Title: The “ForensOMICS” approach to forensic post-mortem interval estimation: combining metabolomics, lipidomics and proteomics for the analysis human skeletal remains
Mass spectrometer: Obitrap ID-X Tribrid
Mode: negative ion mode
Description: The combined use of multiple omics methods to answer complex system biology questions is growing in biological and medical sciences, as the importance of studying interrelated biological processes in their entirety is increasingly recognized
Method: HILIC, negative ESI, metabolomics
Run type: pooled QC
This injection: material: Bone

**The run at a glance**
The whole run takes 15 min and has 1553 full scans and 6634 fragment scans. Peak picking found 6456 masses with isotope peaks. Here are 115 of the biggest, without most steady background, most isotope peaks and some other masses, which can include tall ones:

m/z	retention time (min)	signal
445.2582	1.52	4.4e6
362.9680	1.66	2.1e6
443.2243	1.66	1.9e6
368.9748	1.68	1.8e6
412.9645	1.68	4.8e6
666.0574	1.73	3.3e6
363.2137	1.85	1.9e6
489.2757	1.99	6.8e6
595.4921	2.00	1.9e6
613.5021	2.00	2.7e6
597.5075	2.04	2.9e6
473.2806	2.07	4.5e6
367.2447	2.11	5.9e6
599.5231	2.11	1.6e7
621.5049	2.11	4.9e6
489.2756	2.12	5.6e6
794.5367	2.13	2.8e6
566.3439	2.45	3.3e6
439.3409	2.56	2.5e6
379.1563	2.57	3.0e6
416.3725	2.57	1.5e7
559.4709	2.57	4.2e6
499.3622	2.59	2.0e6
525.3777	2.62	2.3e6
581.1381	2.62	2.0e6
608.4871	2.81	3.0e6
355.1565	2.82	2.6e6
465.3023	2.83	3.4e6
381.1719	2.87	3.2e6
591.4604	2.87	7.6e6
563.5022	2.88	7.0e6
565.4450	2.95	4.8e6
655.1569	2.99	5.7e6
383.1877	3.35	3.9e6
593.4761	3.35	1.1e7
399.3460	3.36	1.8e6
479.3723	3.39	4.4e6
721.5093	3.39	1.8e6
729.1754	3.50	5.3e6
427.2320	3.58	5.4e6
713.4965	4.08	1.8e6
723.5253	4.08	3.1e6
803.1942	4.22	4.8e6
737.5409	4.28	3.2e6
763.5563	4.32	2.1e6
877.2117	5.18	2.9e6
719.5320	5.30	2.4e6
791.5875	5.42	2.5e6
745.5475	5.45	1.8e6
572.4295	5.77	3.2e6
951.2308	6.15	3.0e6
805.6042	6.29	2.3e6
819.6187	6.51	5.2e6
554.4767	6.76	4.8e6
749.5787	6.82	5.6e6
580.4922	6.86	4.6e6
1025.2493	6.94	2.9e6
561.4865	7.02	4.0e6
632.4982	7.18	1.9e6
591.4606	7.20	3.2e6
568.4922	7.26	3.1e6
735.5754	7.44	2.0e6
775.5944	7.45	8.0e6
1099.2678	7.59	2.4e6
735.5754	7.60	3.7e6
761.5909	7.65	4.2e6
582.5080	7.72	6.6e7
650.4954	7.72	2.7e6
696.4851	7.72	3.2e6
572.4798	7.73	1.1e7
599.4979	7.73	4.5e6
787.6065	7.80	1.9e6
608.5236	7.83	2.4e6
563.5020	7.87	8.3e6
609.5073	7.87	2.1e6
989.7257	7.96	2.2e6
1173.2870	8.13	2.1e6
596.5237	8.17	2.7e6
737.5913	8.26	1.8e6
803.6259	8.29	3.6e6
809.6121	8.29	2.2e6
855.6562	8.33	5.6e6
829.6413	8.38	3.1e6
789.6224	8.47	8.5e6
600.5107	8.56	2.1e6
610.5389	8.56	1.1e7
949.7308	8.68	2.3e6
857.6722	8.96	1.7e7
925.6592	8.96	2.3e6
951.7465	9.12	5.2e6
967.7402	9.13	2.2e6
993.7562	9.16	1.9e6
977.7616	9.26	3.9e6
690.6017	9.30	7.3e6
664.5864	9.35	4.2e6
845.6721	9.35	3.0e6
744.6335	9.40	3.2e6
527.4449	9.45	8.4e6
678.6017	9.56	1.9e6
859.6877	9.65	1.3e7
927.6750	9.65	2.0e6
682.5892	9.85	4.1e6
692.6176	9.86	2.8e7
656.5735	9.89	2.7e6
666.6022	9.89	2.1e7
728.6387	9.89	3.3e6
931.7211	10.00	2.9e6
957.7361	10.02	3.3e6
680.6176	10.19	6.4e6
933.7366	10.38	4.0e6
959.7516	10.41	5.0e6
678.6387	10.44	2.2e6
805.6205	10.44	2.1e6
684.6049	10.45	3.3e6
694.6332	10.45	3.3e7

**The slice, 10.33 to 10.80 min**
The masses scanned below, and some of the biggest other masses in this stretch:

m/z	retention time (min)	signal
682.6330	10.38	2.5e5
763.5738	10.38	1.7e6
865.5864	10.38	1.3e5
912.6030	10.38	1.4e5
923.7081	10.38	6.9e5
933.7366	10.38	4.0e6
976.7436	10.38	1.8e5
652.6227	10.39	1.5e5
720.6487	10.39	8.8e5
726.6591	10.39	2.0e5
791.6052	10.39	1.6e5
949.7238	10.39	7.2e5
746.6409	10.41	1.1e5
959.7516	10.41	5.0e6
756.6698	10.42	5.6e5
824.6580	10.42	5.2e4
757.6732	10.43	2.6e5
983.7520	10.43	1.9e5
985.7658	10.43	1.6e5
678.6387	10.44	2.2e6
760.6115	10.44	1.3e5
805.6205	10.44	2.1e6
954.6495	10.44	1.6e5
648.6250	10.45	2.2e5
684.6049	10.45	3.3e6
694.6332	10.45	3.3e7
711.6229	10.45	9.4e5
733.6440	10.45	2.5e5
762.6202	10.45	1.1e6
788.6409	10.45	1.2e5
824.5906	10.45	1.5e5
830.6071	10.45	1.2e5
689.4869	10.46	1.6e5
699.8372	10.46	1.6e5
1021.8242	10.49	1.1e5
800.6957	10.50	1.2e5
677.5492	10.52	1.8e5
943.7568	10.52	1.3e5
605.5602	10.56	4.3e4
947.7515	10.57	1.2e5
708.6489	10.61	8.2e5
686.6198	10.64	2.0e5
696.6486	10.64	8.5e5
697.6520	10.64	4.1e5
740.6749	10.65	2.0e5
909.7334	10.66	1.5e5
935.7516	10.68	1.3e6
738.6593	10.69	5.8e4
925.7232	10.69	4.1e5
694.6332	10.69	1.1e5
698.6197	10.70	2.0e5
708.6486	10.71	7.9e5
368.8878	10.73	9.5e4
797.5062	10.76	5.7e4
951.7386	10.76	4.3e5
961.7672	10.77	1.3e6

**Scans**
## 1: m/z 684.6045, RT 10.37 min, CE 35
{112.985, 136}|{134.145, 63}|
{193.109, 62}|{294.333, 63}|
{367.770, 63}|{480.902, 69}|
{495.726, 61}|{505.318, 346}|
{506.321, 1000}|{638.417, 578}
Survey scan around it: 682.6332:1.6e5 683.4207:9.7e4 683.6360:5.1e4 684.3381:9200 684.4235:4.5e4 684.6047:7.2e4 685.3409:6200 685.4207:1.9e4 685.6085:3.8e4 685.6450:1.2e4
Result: Best ion formula, uncertain: C42H83ClNO3-. This ion alone may not settle the call. Some main peaks are unassigned, so the spectrum may be mixed.

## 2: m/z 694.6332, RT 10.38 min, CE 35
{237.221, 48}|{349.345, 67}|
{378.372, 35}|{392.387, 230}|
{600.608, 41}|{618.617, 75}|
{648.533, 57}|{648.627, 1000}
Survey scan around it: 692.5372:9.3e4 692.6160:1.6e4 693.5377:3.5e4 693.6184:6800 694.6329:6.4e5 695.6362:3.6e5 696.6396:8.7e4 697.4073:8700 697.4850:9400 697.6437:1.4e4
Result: Comes out with scan 1, and together they fit one molecule, C42H83NO3, as [M+Cl]- there and [M+HCOO]- here. That would make the ion C43H84NO5-.
Annotated peaks: 648.627 C42H82NO3- (CH2O2 lost); 618.617 C41H80NO2- (C2H4O3 lost); 600.608 C41H78NO- (C2H6O4 lost); 392.387 C26H50NO-; 349.345 C24H45O-; 237.221 C16H29O-

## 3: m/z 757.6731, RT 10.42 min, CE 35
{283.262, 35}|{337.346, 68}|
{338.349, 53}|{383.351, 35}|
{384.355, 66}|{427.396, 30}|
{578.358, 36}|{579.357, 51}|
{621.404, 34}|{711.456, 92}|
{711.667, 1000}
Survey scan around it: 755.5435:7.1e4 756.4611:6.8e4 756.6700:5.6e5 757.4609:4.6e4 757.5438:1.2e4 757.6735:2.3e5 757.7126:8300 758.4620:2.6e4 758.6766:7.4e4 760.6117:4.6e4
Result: Composition C45H90NO7-; not identified further. (p = 0.98) Class: Sphingolipids. What was isolated is the M+1 isotope of that ion.

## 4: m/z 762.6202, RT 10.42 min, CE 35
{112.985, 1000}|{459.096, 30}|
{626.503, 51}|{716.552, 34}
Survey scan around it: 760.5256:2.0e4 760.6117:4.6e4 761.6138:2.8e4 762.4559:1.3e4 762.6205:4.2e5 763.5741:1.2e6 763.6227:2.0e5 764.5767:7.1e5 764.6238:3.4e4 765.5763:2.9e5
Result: Comes out with scan 1, and the two masses fit one molecule, C42H83NO3, as [M+Cl]- there and [M+CF3COO]- here. From this scan alone: Composition C44H85NNaO7-; not identified further. This ion alone may not settle the call. (p = 0.98).
Annotated peaks: 626.503 C36H68NO7-; 112.985 C2H2NaO4-

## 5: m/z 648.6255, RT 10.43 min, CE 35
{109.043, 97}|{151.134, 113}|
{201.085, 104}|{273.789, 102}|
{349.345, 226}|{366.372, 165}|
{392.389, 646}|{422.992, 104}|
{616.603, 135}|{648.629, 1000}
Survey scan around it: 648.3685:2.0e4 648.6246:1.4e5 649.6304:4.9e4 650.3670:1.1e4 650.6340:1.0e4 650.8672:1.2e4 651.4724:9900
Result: Likely the lipid Cer 42:1;O2 (C42H83NO3, [M-H]-). (p = 0.75).
Annotated peaks: 648.629 precursor; 616.603 C41H78NO2- (CH4O lost); 392.389 C26H50NO-; 366.372 C24H48NO-; 349.345 C24H45O-

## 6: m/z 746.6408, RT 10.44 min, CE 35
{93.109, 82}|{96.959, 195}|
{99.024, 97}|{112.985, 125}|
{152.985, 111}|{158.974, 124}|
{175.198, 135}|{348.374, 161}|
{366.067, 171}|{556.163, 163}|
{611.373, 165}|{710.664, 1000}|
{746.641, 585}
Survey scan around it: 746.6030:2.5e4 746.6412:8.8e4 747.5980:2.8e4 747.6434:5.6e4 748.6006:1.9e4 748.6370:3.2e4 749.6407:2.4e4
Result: Composition C44H89ClNO5-; not identified further. A better scan would help confirm this.

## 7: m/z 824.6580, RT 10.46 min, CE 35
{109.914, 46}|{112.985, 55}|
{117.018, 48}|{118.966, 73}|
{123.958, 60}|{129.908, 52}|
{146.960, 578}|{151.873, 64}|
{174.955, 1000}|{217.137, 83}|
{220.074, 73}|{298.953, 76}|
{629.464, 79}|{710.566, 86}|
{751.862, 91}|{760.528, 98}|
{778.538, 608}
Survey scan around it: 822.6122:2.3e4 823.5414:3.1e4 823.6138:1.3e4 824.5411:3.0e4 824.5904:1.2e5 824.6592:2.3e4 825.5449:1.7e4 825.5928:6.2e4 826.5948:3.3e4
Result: Appears at about the same time as scan 6, and the two masses fit one molecule, C44H89NO5, as [M+Cl]- there and [M+CF3COO]- here. Without that clue: Best ion formula, uncertain: C46H91NNaO9-. This ion alone may not settle the call. Some main peaks are unassigned, so the spectrum may be mixed. The spectrum may be mixed.

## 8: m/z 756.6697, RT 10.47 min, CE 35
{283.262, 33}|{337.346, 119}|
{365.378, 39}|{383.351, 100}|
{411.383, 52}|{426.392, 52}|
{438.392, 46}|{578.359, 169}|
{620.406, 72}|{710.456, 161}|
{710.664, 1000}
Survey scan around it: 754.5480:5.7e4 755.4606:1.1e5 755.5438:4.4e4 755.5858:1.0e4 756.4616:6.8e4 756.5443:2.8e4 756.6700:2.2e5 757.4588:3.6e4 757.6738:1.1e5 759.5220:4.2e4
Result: Elutes with scan 6, and together they fit one molecule, C44H89NO5, as [M+Cl]- there and [M+HCOO]- here. That would make the ion C45H90NO7-.
Annotated peaks: 710.664 C44H88NO5- (CH2O2 lost); 438.392 C27H52NO3-; 426.392 C26H52NO3-; 411.383 C26H51O3-; 383.351 C24H47O3-; 337.346 C23H45O-

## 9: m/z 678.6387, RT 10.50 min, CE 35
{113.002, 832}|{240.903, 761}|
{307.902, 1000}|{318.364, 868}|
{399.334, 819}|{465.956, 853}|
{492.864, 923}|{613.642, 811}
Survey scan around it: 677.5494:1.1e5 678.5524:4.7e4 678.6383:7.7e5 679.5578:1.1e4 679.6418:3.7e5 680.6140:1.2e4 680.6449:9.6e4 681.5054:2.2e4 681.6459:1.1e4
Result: Reads as inorganic or metal-containing ion. (p = 0.65)

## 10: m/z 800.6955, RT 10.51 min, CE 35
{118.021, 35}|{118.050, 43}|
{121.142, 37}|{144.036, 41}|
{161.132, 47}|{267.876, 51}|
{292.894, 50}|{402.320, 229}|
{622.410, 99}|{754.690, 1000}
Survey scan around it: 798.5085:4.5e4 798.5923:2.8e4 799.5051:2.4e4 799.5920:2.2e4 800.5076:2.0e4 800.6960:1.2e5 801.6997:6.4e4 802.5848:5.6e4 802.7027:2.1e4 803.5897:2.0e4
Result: Best ion formula, uncertain: C47H94NO8-. (p = 0.77). Class: Sphingolipids.
Annotated peaks: 754.690 C46H92NO6- (CH2O2 lost); 402.320 C22H44NO5-; 161.132 C12H17-; 118.050 C4H8NO3-

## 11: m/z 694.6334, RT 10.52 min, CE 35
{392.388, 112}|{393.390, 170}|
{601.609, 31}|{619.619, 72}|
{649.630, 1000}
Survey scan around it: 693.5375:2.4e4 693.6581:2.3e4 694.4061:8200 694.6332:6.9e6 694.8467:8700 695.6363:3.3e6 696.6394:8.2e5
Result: Elutes with scan 5, and the two masses fit one molecule, C42H83NO3, as [M-H]- there and [M+HCOO]- here. So this ion is probably C43H84NO5-.
Annotated peaks: 392.388 C26H50NO-

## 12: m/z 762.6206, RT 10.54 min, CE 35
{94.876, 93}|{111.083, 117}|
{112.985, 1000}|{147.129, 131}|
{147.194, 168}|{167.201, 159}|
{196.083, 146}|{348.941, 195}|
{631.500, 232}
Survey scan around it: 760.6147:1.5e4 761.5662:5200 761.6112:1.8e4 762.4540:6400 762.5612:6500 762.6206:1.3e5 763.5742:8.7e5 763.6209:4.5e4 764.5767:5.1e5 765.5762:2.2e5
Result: Comes out with scan 5, and the two masses fit one molecule, C42H83NO3, as [M-H]- there and [M+CF3COO]- here. Without that clue: Composition C44H85NNaO7-; not identified further. This ion alone may not settle the call. (p = 0.92).
Annotated peaks: 196.083 C6H14NO6-; 112.985 C2H2NaO4-

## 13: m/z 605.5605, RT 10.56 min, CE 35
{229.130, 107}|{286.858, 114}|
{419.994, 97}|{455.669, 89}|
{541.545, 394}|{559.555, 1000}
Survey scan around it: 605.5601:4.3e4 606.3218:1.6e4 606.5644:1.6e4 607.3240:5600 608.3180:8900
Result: Reads as inorganic or metal-containing ion. (p = 0.65)

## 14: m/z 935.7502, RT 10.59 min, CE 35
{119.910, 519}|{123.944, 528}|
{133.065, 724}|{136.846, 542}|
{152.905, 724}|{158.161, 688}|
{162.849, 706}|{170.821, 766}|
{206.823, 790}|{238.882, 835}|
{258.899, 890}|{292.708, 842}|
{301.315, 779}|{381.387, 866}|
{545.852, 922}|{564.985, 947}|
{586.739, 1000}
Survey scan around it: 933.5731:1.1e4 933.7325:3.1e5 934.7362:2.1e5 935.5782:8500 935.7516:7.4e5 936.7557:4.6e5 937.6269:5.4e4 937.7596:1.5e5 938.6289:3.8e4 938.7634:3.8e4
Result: Best ion formula, uncertain: C56H103O10-. This ion alone may not settle the call. Some main peaks are unassigned, so the spectrum may be mixed.

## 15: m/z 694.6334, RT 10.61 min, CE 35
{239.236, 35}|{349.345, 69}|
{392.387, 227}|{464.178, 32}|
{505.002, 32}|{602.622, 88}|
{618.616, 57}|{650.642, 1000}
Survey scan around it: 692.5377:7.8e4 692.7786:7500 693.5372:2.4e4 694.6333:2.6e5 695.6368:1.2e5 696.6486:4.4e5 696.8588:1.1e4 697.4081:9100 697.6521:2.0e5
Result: Comes out with scan 5, and together they fit one molecule, C42H83NO3, as [M-H]- there and [M+HCOO]- here. That would make the ion C43H84NO5-.
Annotated peaks: 650.642 C42H84NO3- (CO2 lost); 618.616 C41H80NO2- (C2H4O3 lost); 602.622 C41H80NO- (C2H4O4 lost); 392.387 C26H50NO-; 349.345 C24H45O-

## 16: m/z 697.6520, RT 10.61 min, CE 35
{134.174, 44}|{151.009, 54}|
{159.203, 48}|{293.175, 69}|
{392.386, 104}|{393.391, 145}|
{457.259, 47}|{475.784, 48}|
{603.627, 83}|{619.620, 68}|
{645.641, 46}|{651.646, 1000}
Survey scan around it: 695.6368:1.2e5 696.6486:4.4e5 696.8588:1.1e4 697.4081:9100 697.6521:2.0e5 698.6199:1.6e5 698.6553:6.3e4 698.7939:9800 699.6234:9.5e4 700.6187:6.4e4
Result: Reads as inorganic or metal-containing ion. (p = 0.80)

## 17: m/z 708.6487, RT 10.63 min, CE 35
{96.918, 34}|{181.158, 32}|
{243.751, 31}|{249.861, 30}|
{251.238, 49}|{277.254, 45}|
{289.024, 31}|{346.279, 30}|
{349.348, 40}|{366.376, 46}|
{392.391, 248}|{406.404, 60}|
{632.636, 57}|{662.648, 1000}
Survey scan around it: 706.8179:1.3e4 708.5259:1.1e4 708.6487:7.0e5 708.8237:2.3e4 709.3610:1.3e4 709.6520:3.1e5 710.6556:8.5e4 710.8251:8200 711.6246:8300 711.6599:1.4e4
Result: Likely formula C43H85NO3 ([M+HCOO]-, ion C44H86NO5-). (p = 0.97). Class: Sphingolipids.
Annotated peaks: 662.648 C43H84NO3- (CH2O2 lost); 632.636 C42H82NO2- (C2H4O3 lost); 406.404 C27H52NO-; 392.391 C26H50NO-; 366.376 C24H48NO-; 349.348 C24H45O-; 277.254 C19H33O-; 251.238 C17H31O-

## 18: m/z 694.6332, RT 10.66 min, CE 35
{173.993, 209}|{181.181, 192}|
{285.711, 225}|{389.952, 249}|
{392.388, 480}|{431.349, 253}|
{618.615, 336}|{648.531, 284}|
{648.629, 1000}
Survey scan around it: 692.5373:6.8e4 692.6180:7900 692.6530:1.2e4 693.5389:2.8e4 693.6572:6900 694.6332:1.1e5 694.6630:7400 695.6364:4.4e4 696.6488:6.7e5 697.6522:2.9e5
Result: Composition C43H84NO5-; not identified further. (p = 1.00).
Annotated peaks: 648.629 C42H82NO3- (CH2O2 lost); 618.615 C41H80NO2- (C2H4O3 lost); 392.388 C26H50NO-

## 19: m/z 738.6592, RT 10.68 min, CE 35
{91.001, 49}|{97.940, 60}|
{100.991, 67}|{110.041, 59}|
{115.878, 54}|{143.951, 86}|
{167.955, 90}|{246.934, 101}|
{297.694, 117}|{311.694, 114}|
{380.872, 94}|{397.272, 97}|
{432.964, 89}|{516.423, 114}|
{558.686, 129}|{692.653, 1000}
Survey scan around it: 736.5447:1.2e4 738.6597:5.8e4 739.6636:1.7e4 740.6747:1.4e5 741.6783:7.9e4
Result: Best ion formula, uncertain: C45H88NO6-. (p = 0.74).
Annotated peaks: 692.653 C44H86NO4- (CH2O2 lost); 516.423 C29H58NO6-

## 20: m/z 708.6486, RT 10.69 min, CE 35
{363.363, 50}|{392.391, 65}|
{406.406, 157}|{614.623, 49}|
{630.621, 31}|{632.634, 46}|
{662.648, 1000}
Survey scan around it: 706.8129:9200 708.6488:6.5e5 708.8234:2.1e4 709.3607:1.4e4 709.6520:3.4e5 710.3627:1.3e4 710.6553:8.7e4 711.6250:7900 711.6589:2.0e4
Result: A weak lead: Cer 43:1;O2, C43H85NO3, [M+HCOO]-. (p = 0.65).
Annotated peaks: 662.648 C43H84NO3- (CH2O2 lost); 632.634 C42H82NO2- (C2H4O3 lost); 614.623 C42H80NO- (C2H6O4 lost); 406.406 C27H52NO-; 392.391 C26H50NO-; 363.363 C25H47O-

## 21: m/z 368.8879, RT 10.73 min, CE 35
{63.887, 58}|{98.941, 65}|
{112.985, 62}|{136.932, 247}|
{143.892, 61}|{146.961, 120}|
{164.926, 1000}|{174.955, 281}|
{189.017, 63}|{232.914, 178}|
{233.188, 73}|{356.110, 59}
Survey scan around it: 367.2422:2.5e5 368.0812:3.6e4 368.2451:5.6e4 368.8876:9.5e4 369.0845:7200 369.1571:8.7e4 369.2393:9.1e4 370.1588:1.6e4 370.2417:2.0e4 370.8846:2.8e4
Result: Reads as inorganic or metal-containing ion. (p = 0.80) The spectrum may be mixed.

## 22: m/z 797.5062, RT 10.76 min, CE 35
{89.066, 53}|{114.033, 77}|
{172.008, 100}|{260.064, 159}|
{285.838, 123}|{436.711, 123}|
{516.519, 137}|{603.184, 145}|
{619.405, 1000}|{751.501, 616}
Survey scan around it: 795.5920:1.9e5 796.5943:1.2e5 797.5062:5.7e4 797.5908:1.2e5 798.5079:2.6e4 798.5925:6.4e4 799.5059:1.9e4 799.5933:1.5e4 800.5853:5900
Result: Best ion formula, uncertain: C43H73O13-. (p = 0.61) The spectrum may be mixed.
Annotated peaks: 751.501 C42H71O11- (CH2O2 lost); 619.405 C32H59O11-

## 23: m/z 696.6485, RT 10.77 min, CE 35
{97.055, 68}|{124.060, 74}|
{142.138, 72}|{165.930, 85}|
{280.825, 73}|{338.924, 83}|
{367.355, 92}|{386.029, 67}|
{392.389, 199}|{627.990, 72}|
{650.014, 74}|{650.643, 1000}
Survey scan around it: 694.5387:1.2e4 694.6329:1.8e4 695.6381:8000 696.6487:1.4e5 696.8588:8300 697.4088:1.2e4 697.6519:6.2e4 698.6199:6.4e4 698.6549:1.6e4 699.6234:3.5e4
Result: Composition C43H86NO5-; not identified further. (p = 0.96). Class: Sphingolipids. A better scan would help confirm this.
Annotated peaks: 650.643 C42H84NO3- (CH2O2 lost); 392.389 C26H50NO-; 367.355 C24H47O2-; 124.060 C3H10NO4-

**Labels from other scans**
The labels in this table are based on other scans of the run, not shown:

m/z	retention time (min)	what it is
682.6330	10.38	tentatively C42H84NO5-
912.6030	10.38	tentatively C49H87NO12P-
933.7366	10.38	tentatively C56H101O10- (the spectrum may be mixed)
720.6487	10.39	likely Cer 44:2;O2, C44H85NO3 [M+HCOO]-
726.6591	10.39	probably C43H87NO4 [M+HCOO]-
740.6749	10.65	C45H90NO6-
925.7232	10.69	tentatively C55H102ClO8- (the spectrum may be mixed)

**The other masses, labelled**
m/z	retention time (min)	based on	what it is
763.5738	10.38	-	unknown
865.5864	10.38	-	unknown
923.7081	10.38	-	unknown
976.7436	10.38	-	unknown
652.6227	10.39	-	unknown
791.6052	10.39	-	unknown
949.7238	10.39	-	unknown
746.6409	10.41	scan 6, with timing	probably [M+Cl]- of the molecule that gives 756.6698 (C44H89NO5)
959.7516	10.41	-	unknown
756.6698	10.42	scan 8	C45H90NO7-, which with 746.6409 and 824.6580 fits [M+HCOO]- of C44H89NO5
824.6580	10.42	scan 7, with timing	probably [M+HCOO+HCOONa]- of the molecule that gives 756.6698 (C44H89NO5)
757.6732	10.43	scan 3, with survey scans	probably an isotope peak of 756.6698
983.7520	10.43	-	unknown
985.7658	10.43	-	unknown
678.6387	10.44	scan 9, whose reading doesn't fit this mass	unknown
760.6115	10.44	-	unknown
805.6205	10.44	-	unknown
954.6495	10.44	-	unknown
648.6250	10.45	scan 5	likely Cer 42:1;O2, C42H83NO3 [M-H]-
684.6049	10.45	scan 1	tentatively C42H83ClNO3- (the spectrum may be mixed)
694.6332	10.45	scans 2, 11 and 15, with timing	probably [M+HCOO]- of the molecule that gives 648.6250 (likely Cer 42:1;O2)
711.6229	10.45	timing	probably [M+NO3]- of the molecule that gives 648.6250 (likely Cer 42:1;O2)
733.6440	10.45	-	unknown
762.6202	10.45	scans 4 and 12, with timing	probably C44H85NNaO7-, though it may just be [M+CF3COO]- of the molecule that gives 648.6250 (likely Cer 42:1;O2)
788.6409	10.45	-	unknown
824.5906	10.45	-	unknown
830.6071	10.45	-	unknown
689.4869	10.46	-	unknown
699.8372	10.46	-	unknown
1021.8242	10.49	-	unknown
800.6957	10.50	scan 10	tentatively C47H94NO8-
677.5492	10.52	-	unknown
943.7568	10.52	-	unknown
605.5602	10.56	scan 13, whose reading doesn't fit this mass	unknown
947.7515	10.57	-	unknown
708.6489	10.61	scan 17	probably C43H85NO3 [M+HCOO]-
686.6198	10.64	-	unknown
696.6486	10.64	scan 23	probably C43H86NO5-
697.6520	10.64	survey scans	probably an isotope peak of 696.6486
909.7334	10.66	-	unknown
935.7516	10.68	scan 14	tentatively C56H103O10- (the spectrum may be mixed)
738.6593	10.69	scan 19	tentatively C45H88NO6-
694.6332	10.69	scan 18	C43H84NO5-
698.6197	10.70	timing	probably [M+Cl]- of the molecule that gives 708.6486 (tentatively Cer 43:1;O2)
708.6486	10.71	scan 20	tentatively Cer 43:1;O2, C43H85NO3 [M+HCOO]-
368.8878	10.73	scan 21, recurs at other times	probably an inorganic or metal-containing ion (perhaps background, or a peak's tail)
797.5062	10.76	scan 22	tentatively C43H73O13- (the spectrum may be mixed)
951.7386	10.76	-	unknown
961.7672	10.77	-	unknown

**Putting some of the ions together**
- At 10.42 min, 3 masses probably come from one molecule, C44H89NO5: 756.6698 [M+HCOO]-, 746.6409 [M+Cl]- and 824.6580 [M+HCOO+HCOONa]-.
- At 10.45 min, 3 masses probably come from one molecule, likely Cer 42:1;O2 (C42H83NO3): 648.6250 [M-H]-, 694.6332 [M+HCOO]- and 711.6229 [M+NO3]-.
- At 10.71 min, 2 masses probably come from one molecule, tentatively Cer 43:1;O2 (C43H85NO3): 708.6486 [M+HCOO]- and 698.6197 [M+Cl]-.